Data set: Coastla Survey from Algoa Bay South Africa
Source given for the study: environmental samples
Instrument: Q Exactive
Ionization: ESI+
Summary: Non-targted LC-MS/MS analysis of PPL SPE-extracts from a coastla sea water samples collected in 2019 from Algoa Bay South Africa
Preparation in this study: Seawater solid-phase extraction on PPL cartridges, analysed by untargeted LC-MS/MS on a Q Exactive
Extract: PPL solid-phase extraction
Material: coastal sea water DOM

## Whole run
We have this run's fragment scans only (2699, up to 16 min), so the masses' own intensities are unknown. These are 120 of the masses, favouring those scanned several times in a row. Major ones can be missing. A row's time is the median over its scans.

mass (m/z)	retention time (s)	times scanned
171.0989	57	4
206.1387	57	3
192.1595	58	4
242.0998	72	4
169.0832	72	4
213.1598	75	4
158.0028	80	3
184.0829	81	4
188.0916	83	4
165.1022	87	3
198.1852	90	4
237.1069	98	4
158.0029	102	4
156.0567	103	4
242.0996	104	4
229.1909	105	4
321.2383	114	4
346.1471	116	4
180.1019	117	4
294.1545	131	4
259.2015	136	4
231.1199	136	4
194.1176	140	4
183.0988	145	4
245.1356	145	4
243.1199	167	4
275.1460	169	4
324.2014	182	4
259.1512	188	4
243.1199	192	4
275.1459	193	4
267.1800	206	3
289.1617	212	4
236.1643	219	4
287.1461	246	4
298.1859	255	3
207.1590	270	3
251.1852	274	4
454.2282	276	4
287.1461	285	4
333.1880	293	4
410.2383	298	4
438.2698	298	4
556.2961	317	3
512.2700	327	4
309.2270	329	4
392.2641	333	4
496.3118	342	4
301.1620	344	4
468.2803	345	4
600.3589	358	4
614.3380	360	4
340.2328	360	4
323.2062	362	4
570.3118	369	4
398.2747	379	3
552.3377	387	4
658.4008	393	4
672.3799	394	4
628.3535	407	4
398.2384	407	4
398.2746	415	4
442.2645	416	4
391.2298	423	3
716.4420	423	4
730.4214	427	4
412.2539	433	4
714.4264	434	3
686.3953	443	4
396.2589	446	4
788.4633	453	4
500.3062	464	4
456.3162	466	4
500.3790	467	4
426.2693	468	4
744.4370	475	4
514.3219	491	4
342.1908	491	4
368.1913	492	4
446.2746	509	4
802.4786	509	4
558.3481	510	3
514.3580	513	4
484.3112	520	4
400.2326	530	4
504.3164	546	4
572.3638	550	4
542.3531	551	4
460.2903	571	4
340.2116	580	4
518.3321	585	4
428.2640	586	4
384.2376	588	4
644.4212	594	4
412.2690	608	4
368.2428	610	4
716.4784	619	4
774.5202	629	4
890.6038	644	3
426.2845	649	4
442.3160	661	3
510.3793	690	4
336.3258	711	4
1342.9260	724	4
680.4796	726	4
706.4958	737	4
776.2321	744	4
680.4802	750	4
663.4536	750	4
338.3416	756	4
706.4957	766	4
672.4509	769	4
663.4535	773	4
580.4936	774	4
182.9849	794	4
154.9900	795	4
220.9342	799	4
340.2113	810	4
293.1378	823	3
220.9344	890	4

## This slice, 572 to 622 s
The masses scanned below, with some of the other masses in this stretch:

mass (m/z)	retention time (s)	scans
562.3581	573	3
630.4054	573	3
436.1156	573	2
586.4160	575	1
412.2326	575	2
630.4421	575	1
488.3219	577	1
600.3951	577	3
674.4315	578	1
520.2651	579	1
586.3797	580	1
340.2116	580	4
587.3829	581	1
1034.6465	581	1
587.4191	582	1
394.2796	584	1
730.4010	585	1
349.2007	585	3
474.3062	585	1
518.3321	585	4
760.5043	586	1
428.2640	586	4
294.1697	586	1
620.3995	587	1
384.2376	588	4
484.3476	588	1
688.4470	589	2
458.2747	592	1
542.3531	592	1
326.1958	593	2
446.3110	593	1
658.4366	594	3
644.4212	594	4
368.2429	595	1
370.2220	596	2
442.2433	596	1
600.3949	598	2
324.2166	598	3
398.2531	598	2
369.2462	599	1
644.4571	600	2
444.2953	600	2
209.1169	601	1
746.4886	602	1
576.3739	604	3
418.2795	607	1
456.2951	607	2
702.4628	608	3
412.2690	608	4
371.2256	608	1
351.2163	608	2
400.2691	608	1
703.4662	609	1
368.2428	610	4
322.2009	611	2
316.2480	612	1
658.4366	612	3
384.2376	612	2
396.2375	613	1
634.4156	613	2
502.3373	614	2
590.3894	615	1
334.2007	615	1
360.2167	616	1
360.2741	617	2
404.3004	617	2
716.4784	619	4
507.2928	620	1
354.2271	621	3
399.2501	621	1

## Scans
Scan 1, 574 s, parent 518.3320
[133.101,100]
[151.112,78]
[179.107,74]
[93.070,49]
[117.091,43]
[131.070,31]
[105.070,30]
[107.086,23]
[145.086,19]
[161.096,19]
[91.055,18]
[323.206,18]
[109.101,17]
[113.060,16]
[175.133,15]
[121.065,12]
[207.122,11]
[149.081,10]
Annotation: Assigned ions: 179.107 C11H15O2+, 151.112 C10H15O+, 133.101 C10H13+, 93.070 C7H9+. Likely formula C26H44O9 ([M+NH4]+, ion C26H48NO9+).

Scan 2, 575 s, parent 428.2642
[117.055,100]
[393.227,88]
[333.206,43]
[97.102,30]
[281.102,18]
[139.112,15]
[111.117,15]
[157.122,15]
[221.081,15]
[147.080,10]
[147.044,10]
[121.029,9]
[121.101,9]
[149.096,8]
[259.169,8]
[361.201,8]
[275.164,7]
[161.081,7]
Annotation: Fragment formulas: 393.227 C22H33O6+, 117.055 C5H9O3+. Likely formula C22H34O7 ([M+NH4]+, ion C22H38NO7+).

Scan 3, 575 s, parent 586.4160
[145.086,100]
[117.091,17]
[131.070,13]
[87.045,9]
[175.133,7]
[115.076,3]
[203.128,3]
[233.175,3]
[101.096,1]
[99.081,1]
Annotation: Assigned ions: 145.086 C7H13O3+, 117.091 C6H13O2+. Likely formula C28H56O11 ([M+NH4]+, ion C28H60NO11+).

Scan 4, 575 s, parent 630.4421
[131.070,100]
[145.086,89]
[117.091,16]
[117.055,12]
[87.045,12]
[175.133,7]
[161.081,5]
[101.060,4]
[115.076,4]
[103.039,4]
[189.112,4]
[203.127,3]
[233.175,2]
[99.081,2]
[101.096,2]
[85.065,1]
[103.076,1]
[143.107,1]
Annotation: Assigned ions: 175.133 C9H19O3+, 145.086 C7H13O3+, 131.070 C6H11O3+, 117.091 C6H13O2+, 117.055 C5H9O3+, 87.045 C4H7O2+. Likely formula C30H60O12 ([M+NH4]+, ion C30H64NO12+).

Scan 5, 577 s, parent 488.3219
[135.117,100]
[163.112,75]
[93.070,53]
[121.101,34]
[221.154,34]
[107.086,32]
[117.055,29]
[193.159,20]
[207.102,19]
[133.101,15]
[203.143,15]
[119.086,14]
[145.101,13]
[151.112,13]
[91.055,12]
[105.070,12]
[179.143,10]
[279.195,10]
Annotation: Fragments: 221.154 C14H21O2+, 163.112 C11H15O+, 135.117 C10H15+, 121.101 C9H13+, 107.086 C8H11+, 93.070 C7H9+. Likely formula C25H42O8 ([M+NH4]+, ion C25H46NO8+).

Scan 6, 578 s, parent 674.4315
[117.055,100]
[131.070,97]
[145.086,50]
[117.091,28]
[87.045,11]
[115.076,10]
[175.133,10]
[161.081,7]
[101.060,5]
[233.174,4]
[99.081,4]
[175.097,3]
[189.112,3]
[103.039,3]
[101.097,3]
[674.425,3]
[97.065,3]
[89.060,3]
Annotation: Formula candidates: C31H64NO14+, score 0.58. Top candidate: [M+NH4]+ of C31H60O14. Low-mass fragments fit 145.086 C7H13O3+, 131.070 C6H11O3+, 117.091 C6H13O2+, 117.055 C5H9O3+, 87.045 C4H7O2+.

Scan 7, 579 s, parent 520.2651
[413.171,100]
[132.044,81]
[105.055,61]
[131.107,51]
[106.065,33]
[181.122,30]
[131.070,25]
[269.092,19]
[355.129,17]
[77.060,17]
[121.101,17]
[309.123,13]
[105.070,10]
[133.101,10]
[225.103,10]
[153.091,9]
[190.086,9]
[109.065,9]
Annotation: Formula candidates: C26H38N3O8+, score 0.11. Low-mass fragments fit 131.107 C7H15O2+, 131.070 C6H11O3+, 121.101 C9H13+, 106.065 C7H8N+, 105.055 C4H9O3+.

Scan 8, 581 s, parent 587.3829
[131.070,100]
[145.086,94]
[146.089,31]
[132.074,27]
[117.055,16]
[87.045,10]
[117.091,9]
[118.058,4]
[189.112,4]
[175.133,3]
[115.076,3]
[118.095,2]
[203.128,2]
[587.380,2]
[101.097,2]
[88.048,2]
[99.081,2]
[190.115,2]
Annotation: Likely formula C27H52O12 ([M+NH4]+, ion C27H56NO12+). What was isolated is the M+1 isotope of that ion.

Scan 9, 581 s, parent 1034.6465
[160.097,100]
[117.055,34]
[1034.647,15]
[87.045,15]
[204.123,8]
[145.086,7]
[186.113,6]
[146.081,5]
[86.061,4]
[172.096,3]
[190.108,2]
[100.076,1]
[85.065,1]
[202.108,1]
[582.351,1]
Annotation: Low-mass fragments fit 160.097 C7H14NO3+, 146.081 C6H12NO3+, 145.086 C7H13O3+, 117.055 C5H9O3+, 87.045 C4H7O2+.

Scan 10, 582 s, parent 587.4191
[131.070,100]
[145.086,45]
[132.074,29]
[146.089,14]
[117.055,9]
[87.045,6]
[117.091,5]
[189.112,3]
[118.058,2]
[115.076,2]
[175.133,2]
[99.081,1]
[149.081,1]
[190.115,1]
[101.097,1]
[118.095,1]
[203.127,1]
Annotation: Best ion formula, uncertain: C28H60NO11+. What was isolated is the M+1 isotope of that ion.

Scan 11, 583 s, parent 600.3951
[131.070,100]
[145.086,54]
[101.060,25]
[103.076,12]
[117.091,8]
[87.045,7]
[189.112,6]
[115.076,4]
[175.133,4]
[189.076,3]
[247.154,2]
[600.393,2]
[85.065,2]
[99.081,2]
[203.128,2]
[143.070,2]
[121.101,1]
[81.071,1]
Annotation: Likely formula C28H54O12 ([M+NH4]+, ion C28H58NO12+).

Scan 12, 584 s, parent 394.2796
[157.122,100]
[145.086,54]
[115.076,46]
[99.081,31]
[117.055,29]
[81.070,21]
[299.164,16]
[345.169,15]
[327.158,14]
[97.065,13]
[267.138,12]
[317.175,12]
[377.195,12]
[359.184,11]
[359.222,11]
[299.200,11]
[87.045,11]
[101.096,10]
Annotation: Fragments: 157.122 C9H17O2+, 145.086 C7H13O3+, 117.055 C5H9O3+, 115.076 C6H11O2+, 99.081 C6H11O+, 81.070 C6H9+. Best ion formula, uncertain: C19H40NO7+.

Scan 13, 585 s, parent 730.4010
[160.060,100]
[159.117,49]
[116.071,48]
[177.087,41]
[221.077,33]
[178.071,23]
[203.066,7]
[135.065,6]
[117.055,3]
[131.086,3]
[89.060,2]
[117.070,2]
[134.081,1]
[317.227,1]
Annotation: Low-mass fragments fit 160.060 C6H10NO4+, 159.117 C12H15+, 135.065 C5H11O4+, 116.071 C5H10NO2+.

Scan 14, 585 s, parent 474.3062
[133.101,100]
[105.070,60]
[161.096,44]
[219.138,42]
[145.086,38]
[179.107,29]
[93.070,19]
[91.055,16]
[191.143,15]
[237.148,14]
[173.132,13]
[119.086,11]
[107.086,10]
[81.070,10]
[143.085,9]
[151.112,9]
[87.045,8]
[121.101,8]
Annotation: Peaks explained: 161.096 C11H13O+, 133.101 C10H13+, 105.070 C8H9+. Best ion formula, uncertain: C24H44NO8+.

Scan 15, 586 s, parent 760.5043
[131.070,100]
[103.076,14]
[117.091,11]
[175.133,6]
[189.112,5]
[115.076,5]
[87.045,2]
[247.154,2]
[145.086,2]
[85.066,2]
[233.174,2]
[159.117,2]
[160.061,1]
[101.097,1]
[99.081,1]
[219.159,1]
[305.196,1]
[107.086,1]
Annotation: Fragment formulas: 131.070 C6H11O3+, 117.091 C6H13O2+, 103.076 C5H11O2+. Likely formula C36H70O15 ([M+NH4]+, ion C36H74NO15+).

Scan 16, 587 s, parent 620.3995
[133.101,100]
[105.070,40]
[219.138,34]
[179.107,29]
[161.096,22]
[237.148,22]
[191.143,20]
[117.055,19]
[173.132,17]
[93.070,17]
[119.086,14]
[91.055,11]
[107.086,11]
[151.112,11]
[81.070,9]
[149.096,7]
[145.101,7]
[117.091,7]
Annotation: Formula candidates: C31H58NO11+, score 0.53. Top candidate: [M+NH4]+ of C31H54O11. If C31H58NO11+: assigned ions: 219.138 C14H19O2+, 179.107 C11H15O2+, 133.101 C10H13+, 105.070 C8H9+.

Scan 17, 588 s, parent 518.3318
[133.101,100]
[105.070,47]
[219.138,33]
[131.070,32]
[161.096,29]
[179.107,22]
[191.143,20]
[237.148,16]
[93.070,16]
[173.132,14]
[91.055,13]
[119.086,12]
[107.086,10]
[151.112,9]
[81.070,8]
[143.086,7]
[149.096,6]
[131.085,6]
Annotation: Fragment formulas: 133.101 C10H13+, 105.070 C8H9+. Likely formula C26H44O9 ([M+NH4]+, ion C26H48NO9+).

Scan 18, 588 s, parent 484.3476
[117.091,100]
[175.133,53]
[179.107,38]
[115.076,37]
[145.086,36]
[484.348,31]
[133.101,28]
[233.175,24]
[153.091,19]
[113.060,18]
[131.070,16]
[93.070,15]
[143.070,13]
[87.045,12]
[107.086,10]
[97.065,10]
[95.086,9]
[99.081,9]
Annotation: Formula candidates: C23H50NO9+, score 0.73. If C23H50NO9+: assigned product ions: 179.107 C11H15O2+, 175.133 C9H19O3+, 145.086 C7H13O3+, 133.101 C10H13+, 117.091 C6H13O2+, 115.076 C6H11O2+.

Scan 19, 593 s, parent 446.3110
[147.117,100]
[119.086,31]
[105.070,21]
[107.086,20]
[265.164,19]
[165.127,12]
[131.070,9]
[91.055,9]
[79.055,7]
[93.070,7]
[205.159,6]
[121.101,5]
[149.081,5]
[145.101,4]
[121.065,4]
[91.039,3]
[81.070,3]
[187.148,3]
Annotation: Assigned product ions: 147.117 C11H15+, 119.086 C9H11+, 107.086 C8H11+, 105.070 C8H9+. Likely formula C23H40O7 ([M+NH4]+, ion C23H44NO7+).

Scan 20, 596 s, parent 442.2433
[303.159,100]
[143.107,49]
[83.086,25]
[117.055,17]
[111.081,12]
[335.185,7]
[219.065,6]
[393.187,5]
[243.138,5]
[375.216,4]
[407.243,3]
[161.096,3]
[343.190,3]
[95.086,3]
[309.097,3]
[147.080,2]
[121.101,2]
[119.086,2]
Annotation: Best ion formula, uncertain: C22H36NO8+. This spectrum alone may not be enough to confirm it.

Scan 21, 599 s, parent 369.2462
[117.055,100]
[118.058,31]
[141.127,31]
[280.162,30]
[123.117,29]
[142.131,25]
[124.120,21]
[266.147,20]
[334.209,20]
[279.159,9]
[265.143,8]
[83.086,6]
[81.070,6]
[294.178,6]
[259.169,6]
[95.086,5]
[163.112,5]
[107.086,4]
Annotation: Likely formula C20H30O5 ([M+NH4]+, ion C20H34NO5+). What was isolated is the M+1 isotope of that ion.

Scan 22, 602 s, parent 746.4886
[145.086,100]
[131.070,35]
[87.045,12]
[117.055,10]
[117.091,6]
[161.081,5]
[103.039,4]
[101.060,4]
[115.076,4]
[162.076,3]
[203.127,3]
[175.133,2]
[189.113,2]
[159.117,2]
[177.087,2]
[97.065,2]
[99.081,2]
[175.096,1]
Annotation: Formula candidates: C35H72NO15+, score 0.60. Top candidate: [M+NH4]+ of C35H68O15. If C35H72NO15+: fragment formulas: 145.086 C7H13O3+, 131.070 C6H11O3+, 87.045 C4H7O2+.

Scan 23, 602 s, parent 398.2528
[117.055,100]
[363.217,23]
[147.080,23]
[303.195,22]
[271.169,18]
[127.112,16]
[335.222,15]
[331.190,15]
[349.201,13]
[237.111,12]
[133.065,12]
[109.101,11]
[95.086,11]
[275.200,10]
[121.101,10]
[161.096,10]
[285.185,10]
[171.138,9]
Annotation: Fragments: 363.217 C21H31O5+, 303.195 C19H27O3+, 147.080 C10H11O+, 117.055 C5H9O3+. Likely formula C21H32O6 ([M+NH4]+, ion C21H36NO6+).

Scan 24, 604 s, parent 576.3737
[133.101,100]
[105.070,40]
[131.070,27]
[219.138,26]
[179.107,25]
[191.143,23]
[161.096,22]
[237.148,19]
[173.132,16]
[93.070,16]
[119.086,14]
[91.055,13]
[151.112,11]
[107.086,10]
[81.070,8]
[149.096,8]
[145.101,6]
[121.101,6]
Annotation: Best ion formula, uncertain: C29H54NO10+. This spectrum alone may not be enough to confirm it.

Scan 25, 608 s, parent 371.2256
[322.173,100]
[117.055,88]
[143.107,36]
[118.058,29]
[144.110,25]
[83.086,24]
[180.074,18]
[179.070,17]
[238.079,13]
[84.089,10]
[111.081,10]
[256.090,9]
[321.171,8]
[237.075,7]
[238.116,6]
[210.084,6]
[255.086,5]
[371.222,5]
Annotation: Low-mass fragments fit 143.107 C8H15O2+, 117.055 C5H9O3+, 111.081 C7H11O+, 83.086 C6H11+.

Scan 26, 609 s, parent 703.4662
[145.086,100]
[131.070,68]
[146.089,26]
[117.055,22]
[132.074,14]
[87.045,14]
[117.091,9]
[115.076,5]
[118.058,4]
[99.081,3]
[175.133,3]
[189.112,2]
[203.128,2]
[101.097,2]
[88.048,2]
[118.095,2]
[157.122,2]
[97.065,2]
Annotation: Likely formula C33H64O14 ([M+NH4]+, ion C33H68NO14+). What was isolated is the M+1 isotope of that ion.

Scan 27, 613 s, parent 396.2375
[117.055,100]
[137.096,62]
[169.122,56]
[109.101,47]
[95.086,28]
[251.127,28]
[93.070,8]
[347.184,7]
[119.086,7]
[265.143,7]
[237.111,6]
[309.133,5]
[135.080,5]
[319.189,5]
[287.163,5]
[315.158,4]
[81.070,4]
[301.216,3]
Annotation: Fragments: 169.122 C10H17O2+, 137.096 C9H13O+, 117.055 C5H9O3+. Likely formula C21H30O6 ([M+NH4]+, ion C21H34NO6+).

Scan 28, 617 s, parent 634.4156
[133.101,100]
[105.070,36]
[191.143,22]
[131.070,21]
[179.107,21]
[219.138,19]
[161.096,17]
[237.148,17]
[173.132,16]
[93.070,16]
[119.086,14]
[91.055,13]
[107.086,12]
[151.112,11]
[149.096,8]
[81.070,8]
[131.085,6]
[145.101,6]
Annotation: Likely formula C32H56O11 ([M+NH4]+, ion C32H60NO11+).

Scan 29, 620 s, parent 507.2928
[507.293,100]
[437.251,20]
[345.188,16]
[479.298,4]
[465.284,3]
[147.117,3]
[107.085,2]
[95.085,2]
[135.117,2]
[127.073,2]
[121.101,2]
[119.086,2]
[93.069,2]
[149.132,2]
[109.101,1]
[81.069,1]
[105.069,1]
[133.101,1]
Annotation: Likely formula C26H44O8 ([M+Na]+, ion C26H44NaO8+). Another ion of the same compound would help confirm this.

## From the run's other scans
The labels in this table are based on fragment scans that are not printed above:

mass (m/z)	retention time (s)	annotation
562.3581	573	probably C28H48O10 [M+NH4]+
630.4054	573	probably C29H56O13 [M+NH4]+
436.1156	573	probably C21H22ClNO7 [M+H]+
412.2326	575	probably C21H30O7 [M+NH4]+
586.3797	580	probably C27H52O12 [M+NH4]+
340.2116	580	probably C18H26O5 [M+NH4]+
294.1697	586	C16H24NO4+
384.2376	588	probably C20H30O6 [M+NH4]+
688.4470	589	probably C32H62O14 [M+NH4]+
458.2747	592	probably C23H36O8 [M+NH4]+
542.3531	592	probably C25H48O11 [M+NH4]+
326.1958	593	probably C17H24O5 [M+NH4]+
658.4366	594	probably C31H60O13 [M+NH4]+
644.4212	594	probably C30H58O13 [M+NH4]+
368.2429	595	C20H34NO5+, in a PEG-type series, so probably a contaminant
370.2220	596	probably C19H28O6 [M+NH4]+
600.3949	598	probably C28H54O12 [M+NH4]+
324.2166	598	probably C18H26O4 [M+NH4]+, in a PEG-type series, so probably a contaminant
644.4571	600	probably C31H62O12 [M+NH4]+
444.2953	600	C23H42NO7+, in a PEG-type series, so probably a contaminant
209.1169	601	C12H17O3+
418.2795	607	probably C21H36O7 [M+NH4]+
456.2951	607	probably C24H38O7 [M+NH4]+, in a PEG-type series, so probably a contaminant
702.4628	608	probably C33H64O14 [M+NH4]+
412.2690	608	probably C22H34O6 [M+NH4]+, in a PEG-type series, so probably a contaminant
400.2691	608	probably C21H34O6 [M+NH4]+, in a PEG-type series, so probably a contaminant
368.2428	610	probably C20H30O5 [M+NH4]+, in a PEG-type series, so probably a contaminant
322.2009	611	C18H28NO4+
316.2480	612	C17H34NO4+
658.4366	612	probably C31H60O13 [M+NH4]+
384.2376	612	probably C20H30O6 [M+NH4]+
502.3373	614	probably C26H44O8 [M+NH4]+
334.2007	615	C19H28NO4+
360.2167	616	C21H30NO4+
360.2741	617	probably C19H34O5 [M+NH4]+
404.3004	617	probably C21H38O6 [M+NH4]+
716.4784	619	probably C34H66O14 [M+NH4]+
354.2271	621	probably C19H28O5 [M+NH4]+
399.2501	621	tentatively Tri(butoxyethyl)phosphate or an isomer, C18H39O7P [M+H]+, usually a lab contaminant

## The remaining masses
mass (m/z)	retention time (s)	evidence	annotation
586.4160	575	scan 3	probably C28H56O11 [M+NH4]+
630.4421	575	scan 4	probably C30H60O12 [M+NH4]+
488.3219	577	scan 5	probably C25H42O8 [M+NH4]+, in a PEG-type series, so probably a contaminant
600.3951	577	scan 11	probably C28H54O12 [M+NH4]+
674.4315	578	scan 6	unassigned
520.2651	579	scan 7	unassigned
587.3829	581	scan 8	perhaps an isotope peak of C27H56NO12+
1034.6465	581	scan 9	unassigned
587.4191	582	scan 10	perhaps an isotope peak of C28H60NO11+
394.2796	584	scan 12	tentatively C19H40NO7+
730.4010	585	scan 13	unassigned
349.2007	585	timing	probably [M+H-H2O]+ of the molecule that gives 384.2376 (C20H30O6)
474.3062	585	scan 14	tentatively C24H44NO8+
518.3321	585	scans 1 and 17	probably C26H44O9 [M+NH4]+
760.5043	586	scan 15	probably C36H70O15 [M+NH4]+
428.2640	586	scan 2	probably C22H34O7 [M+NH4]+
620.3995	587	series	likely an ethoxylated polymer, one of a series 44.026 Da apart in neutral mass
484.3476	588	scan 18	unassigned
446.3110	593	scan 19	probably C23H40O7 [M+NH4]+
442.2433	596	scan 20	tentatively C22H36NO8+
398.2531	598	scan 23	probably C21H32O6 [M+NH4]+
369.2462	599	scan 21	perhaps an isotope peak of C20H34NO5+
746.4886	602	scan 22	unassigned
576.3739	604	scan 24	tentatively C29H54NO10+, in a PEG-type series, so probably a contaminant
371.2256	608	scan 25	unassigned
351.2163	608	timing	probably [M+H]+ of the molecule that gives 368.2428 (C20H30O5), in a PEG-type series, so probably a contaminant
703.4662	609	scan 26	perhaps an isotope peak of C33H68NO14+
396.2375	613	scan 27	probably C21H30O6 [M+NH4]+
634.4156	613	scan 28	probably C32H56O11 [M+NH4]+
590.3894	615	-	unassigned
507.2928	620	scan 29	probably C26H44O8 [M+Na]+

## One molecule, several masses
- At 588 s, 2 masses probably come from one molecule, C20H30O6: 384.2376 [M+NH4]+ and 349.2007 [M+H-H2O]+.
- At 610 s, 2 masses probably come from one molecule, C20H30O5, in a PEG-type series, so probably a contaminant: 368.2428 [M+NH4]+ and 351.2163 [M+H]+.